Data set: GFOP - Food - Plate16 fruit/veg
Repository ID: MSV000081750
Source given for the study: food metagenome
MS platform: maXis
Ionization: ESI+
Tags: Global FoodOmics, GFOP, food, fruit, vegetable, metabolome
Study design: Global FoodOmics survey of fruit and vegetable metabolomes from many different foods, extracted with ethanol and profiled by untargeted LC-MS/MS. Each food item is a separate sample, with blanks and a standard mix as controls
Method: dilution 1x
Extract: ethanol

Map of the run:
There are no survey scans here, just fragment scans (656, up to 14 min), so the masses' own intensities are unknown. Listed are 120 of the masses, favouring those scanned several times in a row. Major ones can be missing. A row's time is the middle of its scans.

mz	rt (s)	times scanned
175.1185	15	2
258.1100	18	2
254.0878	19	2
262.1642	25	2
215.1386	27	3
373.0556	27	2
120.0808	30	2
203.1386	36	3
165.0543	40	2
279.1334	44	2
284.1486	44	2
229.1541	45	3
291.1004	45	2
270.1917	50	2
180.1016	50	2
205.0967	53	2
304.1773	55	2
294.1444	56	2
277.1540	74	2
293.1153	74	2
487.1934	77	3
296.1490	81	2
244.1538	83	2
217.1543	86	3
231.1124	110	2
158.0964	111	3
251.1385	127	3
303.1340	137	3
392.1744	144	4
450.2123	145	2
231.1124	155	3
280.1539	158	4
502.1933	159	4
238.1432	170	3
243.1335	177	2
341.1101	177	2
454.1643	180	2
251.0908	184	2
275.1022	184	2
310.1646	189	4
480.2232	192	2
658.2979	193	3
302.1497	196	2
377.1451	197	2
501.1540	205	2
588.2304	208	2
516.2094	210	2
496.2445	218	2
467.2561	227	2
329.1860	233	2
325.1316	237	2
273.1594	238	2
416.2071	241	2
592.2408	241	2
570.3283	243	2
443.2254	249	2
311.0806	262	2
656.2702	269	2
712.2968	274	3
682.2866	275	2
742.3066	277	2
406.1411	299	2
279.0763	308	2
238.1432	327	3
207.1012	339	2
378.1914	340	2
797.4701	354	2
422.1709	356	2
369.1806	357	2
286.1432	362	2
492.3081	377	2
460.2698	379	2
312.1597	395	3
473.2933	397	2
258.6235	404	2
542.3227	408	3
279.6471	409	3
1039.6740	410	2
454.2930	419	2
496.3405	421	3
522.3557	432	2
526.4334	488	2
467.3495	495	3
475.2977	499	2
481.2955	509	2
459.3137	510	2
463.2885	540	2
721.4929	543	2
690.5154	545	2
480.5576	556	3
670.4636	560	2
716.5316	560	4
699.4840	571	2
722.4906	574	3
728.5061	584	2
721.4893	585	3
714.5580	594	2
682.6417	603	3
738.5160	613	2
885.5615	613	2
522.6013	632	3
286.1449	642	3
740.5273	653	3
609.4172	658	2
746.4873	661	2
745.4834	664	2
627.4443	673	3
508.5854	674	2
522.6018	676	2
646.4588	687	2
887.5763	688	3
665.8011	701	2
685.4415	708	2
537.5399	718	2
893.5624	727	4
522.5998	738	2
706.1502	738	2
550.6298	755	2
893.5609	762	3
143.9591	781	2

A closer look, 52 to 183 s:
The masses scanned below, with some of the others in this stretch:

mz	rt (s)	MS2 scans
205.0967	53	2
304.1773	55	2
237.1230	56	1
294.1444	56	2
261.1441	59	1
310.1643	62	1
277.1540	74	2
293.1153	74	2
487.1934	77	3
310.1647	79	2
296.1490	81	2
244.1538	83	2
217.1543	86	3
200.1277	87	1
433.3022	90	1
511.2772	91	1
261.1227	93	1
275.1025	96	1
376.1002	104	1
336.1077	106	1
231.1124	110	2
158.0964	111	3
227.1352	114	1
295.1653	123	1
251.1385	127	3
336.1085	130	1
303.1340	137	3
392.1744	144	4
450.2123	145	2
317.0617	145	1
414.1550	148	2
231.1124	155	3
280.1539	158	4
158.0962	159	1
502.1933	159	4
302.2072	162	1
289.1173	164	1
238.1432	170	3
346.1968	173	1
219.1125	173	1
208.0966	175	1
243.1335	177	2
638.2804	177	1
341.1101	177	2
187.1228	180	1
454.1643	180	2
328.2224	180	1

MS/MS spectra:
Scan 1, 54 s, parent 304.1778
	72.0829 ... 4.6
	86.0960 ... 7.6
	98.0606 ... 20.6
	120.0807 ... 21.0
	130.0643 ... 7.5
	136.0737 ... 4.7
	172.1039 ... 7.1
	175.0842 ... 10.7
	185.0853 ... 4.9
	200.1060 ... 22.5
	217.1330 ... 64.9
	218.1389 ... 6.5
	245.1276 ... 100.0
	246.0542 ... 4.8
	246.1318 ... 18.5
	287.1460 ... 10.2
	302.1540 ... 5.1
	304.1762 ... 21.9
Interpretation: Fragment formulas: 245.1276 C14H17N2O2+, 217.1330 C13H17N2O+. Likely N=C(N)NCCCC1NC(=O)C(Cc2ccccc2)NC1=O or a close isomer (C15H21N5O2, [M+H]+). (p = 0.73) Class: Carboxylic acids and derivatives.

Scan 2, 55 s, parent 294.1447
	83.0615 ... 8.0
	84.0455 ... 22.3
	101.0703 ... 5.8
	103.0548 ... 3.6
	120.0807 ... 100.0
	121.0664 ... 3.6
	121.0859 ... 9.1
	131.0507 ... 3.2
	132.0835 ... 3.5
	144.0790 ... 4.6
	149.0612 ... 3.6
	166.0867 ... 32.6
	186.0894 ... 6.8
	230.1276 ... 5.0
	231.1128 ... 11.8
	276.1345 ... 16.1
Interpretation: Losses from the precursor: H2O to 276.1345. Peaks explained: 276.1345 C14H18N3O3+, 231.1128 C13H15N2O2+, 166.0867 C9H12NO2+, 120.0807 C8H10N+. Likely Gln-Phe, NC(=O)CCC(N)C(=O)NC(Cc1ccccc1)C(=O)O or a close isomer (C14H19N3O4, [M+H]+). (p = 0.75) Class: Carboxylic acids and derivatives.

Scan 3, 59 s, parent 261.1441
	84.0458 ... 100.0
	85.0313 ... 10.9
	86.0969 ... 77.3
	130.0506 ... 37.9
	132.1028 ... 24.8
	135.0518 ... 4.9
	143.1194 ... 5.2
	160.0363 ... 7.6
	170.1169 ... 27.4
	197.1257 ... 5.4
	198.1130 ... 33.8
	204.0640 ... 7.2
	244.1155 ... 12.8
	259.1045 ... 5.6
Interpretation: Losses from the precursor: C5H7NO3 to 132.1028. Tentative composition C11H21N2O5+. This spectrum alone may not be enough to confirm it. (p = 0.73)

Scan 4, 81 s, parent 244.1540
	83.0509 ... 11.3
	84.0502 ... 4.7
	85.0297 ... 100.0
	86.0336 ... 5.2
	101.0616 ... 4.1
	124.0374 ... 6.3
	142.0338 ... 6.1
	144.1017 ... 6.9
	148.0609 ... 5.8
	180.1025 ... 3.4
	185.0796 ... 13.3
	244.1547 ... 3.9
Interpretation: Losses from the precursor: C3H9N to 185.0796. Tentative composition C12H22NO4+. This spectrum alone may not be enough to confirm it.

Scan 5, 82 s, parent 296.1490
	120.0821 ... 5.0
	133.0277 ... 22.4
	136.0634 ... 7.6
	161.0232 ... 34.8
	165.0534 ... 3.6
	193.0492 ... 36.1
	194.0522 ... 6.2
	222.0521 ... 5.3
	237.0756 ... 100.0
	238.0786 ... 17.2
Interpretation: Losses from the precursor: C3H9N to 237.0756. Tentatively COc1cc(C=CC(=O)OCC[N+](C)(C)C)cc(O)c1O (C15H22NO5, [M]+). (p = 0.68). Class: Cinnamic acids and derivatives.
Possible structures for C15H22NO5 [M]+ (probability): COc1cc(C=CC(=O)OCC[N+](C)(C)C)cc(O)c1O (68%); something else (32%)

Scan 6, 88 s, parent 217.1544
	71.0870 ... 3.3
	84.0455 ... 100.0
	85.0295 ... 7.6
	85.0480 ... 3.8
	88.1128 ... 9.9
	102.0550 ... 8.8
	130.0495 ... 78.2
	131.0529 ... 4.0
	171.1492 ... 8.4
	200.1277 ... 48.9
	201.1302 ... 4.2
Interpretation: Losses from the precursor: NH3 to 200.1277. Composition C10H21N2O3+; not identified further. This ion alone may not settle the call. (p = 0.96)

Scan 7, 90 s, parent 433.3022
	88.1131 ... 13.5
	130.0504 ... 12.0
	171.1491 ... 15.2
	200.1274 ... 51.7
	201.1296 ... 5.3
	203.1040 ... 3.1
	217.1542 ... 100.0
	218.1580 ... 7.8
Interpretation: Ion C20H41N4O6+, likely [2M+H]+ of C10H20N2O3; structure open. This ion alone may not settle the call. (p = 0.74)

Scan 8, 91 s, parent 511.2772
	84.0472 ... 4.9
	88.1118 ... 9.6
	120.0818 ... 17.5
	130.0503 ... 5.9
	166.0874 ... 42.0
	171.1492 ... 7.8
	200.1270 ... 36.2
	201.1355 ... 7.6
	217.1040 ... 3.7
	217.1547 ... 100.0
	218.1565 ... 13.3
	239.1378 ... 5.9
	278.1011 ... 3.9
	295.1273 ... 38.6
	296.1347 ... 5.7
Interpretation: Small ions: 171.1492 C9H19N2O+, 130.0503 C5H8NO3+, 88.1118 C5H14N+. No confident formula. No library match.

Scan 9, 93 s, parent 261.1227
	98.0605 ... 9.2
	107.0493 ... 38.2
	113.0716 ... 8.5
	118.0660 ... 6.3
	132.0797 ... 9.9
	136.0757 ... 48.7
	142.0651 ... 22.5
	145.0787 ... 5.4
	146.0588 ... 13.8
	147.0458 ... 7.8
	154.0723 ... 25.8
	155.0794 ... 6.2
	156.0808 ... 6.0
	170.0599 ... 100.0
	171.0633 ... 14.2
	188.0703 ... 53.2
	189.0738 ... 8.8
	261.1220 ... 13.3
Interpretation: Losses from the precursor: C3H9NO2 to 170.0599. Likely cyclo(tyrosyl-prolyl), O=C1NC(Cc2ccc(O)cc2)C(=O)N2CCCC12 or a close isomer (C14H16N2O3, [M+H]+). (p = 0.78) Class: Carboxylic acids and derivatives.

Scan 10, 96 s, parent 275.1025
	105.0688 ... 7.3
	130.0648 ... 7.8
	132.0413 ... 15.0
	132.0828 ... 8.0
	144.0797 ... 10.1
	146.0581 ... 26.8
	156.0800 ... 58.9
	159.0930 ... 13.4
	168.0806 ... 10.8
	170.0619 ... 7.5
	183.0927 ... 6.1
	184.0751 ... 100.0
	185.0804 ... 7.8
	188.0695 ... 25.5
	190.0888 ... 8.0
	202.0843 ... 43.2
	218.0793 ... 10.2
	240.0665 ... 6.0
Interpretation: Small ions: 156.0800 C11H10N+, 130.0648 C9H8N+. No confident formula. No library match.

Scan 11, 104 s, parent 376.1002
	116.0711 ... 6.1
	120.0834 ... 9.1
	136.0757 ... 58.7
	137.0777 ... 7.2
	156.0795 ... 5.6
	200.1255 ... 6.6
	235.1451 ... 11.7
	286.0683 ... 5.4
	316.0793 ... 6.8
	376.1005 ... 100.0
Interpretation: Losses from the precursor: C2H4O2 to 316.0793. Small ions: 136.0757 C8H10NO+, 116.0711 C5H10NO2+. No confident formula. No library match.

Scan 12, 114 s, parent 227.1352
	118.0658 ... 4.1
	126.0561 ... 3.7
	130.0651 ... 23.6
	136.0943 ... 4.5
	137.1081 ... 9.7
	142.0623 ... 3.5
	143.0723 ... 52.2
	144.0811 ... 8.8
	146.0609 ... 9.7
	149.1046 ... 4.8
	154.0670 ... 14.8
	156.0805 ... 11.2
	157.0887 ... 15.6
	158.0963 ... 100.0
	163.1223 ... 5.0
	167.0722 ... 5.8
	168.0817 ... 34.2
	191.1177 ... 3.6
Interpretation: No confident formula. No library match.

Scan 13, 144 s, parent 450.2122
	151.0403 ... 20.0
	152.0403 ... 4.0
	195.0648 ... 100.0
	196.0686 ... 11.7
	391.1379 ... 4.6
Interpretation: Ion C23H32NO8+, likely [M]+ of C23H32NO8; structure open. (p = 0.85). Class: Benzene and substituted derivatives.
Possible structures for C23H32NO8 [M]+ (probability): COc1cc(C(O)C(CO)Oc2ccc(C(=O)OCC[N+](C)(C)C)cc2OC)ccc1O (in silico) (20%); something else (80%)

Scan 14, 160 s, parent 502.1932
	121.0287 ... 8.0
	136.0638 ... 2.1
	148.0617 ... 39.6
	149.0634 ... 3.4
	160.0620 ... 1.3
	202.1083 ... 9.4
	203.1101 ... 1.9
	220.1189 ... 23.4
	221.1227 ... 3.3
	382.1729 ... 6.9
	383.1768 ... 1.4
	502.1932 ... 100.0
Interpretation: Tentative composition C23H28N5O8+. (p = 0.51)

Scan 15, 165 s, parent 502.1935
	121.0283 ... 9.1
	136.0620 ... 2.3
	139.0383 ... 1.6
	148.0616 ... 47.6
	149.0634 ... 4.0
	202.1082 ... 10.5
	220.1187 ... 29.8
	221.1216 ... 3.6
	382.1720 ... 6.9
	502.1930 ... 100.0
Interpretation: Assigned product ions: 382.1720 C16H24N5O6+, 202.1082 C10H12N5+, 148.0616 C6H6N5+, 121.0283 C7H5O2+. Tentative composition C23H28N5O8+. (p = 0.51)

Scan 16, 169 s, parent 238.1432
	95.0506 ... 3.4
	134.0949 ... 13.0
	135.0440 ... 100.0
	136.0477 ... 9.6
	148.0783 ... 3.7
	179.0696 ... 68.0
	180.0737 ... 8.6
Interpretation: Losses from the precursor: C3H9N to 179.0696. Fragments: 179.0696 C10H11O3+, 135.0440 C8H7O2+. Ion C13H20NO3+, likely [M]+ of C13H20NO3; structure open. (p = 0.73).
Possible structures for C13H20NO3 [M]+ (probability): 2-(4-methoxybenzoyl)oxyethyl-trimethylazanium, COc1ccc(C(=O)OCC[N+](C)(C)C)cc1 (35%); 2-(2-methoxybenzoyl)oxyethyl-trimethylazanium, COc1ccccc1C(=O)OCC[N+](C)(C)C (27%); something else (38%)

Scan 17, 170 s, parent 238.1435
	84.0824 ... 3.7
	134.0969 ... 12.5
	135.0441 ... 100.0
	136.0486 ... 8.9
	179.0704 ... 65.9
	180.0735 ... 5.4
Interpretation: Losses from the precursor: C3H9N to 179.0704. Ion C13H20NO3+, likely [M]+ of C13H20NO3; structure open. (p = 0.73).
Possible structures for C13H20NO3 [M]+ (probability): 2-(4-methoxybenzoyl)oxyethyl-trimethylazanium, COc1ccc(C(=O)OCC[N+](C)(C)C)cc1 (35%); 2-(2-methoxybenzoyl)oxyethyl-trimethylazanium, COc1ccccc1C(=O)OCC[N+](C)(C)C (27%); something else (38%)

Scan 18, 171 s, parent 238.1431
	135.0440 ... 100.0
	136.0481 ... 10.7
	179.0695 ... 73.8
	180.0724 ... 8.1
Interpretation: Losses from the precursor: C3H9N to 179.0695. Assigned ions: 179.0695 C10H11O3+, 135.0440 C8H7O2+. Ion C13H20NO3+, likely [M]+ of C13H20NO3; structure open. (p = 0.73).
Possible structures for C13H20NO3 [M]+ (probability): 2-(4-methoxybenzoyl)oxyethyl-trimethylazanium, COc1ccc(C(=O)OCC[N+](C)(C)C)cc1 (35%); 2-(2-methoxybenzoyl)oxyethyl-trimethylazanium, COc1ccccc1C(=O)OCC[N+](C)(C)C (27%); something else (38%)

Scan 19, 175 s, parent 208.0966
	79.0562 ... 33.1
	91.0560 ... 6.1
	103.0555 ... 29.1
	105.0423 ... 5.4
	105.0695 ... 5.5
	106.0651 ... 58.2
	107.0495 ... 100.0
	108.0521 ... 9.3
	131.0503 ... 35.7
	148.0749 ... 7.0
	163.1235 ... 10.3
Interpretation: Tentative composition C11H14NO3+. This spectrum alone may not be enough to confirm it. (p = 0.82).
Possible structures for C11H13NO3 [M+H]+ (probability): 3-acetamido-3-phenylpropanoic acid, CC(=O)NC(CC(=O)O)c1ccccc1 (54%); something else (46%)

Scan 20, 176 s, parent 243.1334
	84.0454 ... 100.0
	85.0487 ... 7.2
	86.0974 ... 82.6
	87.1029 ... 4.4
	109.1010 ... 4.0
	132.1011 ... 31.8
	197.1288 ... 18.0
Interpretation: Losses from the precursor: CH2O2 to 197.1288. Tentative composition C11H19N2O4+. This spectrum alone may not be enough to confirm it.

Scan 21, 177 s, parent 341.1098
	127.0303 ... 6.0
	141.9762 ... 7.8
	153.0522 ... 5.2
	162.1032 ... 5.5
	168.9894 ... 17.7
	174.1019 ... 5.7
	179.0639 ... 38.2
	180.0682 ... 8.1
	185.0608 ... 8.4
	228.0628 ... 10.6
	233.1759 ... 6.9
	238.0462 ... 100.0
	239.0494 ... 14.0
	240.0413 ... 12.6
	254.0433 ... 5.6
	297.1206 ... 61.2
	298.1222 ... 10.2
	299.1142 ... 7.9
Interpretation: Losses from the precursor: CO2 to 297.1206. Small ions: 174.1019 C10H12N3+. Candidate ion formulas, none certain: C14H21N4O2S2+ 0.09. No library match.

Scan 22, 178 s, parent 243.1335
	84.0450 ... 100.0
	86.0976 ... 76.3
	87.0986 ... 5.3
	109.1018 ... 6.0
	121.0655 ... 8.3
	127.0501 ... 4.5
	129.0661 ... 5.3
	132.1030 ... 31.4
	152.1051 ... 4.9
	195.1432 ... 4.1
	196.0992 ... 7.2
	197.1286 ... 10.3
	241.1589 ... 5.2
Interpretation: Losses from the precursor: CH2O2 to 197.1286. Tentative composition C11H19N2O4+. This spectrum alone may not be enough to confirm it. (p = 0.70)

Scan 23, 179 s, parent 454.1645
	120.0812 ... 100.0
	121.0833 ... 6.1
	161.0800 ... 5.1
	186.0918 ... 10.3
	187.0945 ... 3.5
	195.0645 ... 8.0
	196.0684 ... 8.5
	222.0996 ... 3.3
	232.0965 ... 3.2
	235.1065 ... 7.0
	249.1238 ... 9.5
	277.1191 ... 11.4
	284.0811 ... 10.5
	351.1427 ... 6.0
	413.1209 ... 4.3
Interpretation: Ion C20H28N3O7S+, likely [M+H]+ of C20H27N3O7S; structure open. (p = 0.80).
Possible structures for C20H27N3O7S [M+H]+ (probability): C=CC[S+]([O-])CC(NC(=O)C(Cc1ccccc1)NC(=O)CCC(N)C(=O)O)C(=O)O (in silico) (16%); something else (84%)

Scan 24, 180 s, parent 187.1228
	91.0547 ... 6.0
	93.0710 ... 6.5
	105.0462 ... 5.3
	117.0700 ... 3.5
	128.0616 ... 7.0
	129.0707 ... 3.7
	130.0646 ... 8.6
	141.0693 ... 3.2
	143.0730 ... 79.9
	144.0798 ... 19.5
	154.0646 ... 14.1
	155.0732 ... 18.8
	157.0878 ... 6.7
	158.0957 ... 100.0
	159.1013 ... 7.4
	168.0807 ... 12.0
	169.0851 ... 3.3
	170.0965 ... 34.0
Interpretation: Losses from the precursor: NH3 to 170.0965. Tentatively Tetrahydroharman, CC1NCCc2c1[nH]c1ccccc21 (C12H14N2, [M+H]+). (p = 0.62).
Possible structures for C12H14N2 [M+H]+ (probability): Tetrahydroharman, CC1NCCc2c1[nH]c1ccccc21 (62%); 1-methyl-2,3,4,5-tetrahydro-1H-pyrido[4,3-b]indole, CC1NCCc2[nH]c3ccccc3c21 (6%); something else (32%)

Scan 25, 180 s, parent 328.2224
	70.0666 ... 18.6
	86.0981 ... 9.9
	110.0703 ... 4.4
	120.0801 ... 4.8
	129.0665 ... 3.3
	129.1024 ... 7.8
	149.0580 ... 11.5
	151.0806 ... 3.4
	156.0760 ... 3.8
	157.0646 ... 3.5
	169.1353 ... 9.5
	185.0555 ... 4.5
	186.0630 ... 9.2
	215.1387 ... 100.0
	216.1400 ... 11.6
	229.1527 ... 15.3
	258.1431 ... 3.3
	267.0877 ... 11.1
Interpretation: Tentative composition C16H30N3O4+. This spectrum alone may not be enough to confirm it. (p = 0.69).
Possible structures for C16H29N3O4 [M+H]+ (probability): Diprotin B, CC(C)CC(NC(=O)C1CCCN1C(=O)C(N)C(C)C)C(=O)O (11%); CCC(C)C(NC(=O)C1CCCN1C(=O)C(N)C(C)C)C(=O)O (8%); something else (81%)

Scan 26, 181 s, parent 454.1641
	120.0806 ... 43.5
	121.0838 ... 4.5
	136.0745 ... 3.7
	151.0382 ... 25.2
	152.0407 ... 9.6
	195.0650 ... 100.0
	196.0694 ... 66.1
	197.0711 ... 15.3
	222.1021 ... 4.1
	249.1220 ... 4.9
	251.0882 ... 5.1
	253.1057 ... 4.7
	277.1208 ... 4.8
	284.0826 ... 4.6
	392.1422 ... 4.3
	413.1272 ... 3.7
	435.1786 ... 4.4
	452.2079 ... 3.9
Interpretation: Ion C20H28N3O7S+, likely [M+H]+ of C20H27N3O7S; structure open. This scan alone may not settle the call. (p = 0.76).
Possible structures for C20H27N3O7S [M+H]+ (probability): C=CC[S+]([O-])CC(NC(=O)C(Cc1ccccc1)NC(=O)CCC(N)C(=O)O)C(=O)O (in silico) (11%); something else (89%)

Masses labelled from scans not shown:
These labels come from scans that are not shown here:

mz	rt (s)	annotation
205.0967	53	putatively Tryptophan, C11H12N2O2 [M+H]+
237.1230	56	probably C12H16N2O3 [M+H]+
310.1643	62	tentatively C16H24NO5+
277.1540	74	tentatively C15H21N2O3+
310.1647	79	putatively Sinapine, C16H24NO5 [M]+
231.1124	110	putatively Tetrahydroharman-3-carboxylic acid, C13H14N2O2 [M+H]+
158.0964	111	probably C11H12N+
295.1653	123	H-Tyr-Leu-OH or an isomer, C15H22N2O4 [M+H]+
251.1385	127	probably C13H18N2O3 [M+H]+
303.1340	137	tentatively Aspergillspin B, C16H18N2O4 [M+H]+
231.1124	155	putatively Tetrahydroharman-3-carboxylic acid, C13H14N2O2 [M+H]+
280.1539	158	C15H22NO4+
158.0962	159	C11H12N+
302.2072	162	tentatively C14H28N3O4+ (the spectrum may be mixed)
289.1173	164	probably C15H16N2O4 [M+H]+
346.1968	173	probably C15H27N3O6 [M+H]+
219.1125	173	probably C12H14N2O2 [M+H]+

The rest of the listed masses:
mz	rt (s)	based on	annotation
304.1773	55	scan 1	likely N=C(N)NCCCC1NC(=O)C(Cc2ccccc2)NC1=O or an isomer, C15H21N5O2 [M+H]+
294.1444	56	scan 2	likely Gln-Phe or an isomer, C14H19N3O4 [M+H]+
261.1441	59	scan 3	tentatively C11H21N2O5+
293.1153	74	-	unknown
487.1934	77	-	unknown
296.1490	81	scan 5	tentatively COc1cc(C=CC(=O)OCC[N+](C)(C)C)cc(O)c1O, C15H22NO5 [M]+
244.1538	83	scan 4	tentatively C12H22NO4+
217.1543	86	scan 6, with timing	probably [M+H]+ of the molecule that gives 433.3022 (C10H20N2O3)
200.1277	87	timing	probably [M+H-NH3]+ of the molecule that gives 433.3022 (C10H20N2O3)
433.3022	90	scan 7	probably C10H20N2O3 [2M+H]+
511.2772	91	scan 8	unknown
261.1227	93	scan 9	likely cyclo(tyrosyl-prolyl) or an isomer, C14H16N2O3 [M+H]+
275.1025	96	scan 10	unknown
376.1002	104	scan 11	unknown
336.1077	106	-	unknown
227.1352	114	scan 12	unknown
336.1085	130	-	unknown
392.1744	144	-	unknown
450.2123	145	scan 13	probably C23H32NO8 [M]+
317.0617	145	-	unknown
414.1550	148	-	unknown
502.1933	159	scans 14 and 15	tentatively C23H28N5O8+
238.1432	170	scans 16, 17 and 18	probably C13H20NO3 [M]+
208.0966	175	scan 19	tentatively C11H14NO3+
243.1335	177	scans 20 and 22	tentatively C11H19N2O4+
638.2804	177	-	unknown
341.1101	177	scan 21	unknown
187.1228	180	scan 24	tentatively Tetrahydroharman, C12H14N2 [M+H]+
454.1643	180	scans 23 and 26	probably C20H27N3O7S [M+H]+
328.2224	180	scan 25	tentatively C16H30N3O4+

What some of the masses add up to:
- At 90 s, 3 masses probably come from one molecule, C10H20N2O3: 433.3022 [2M+H]+, 217.1543 [M+H]+ and 200.1277 [M+H-NH3]+.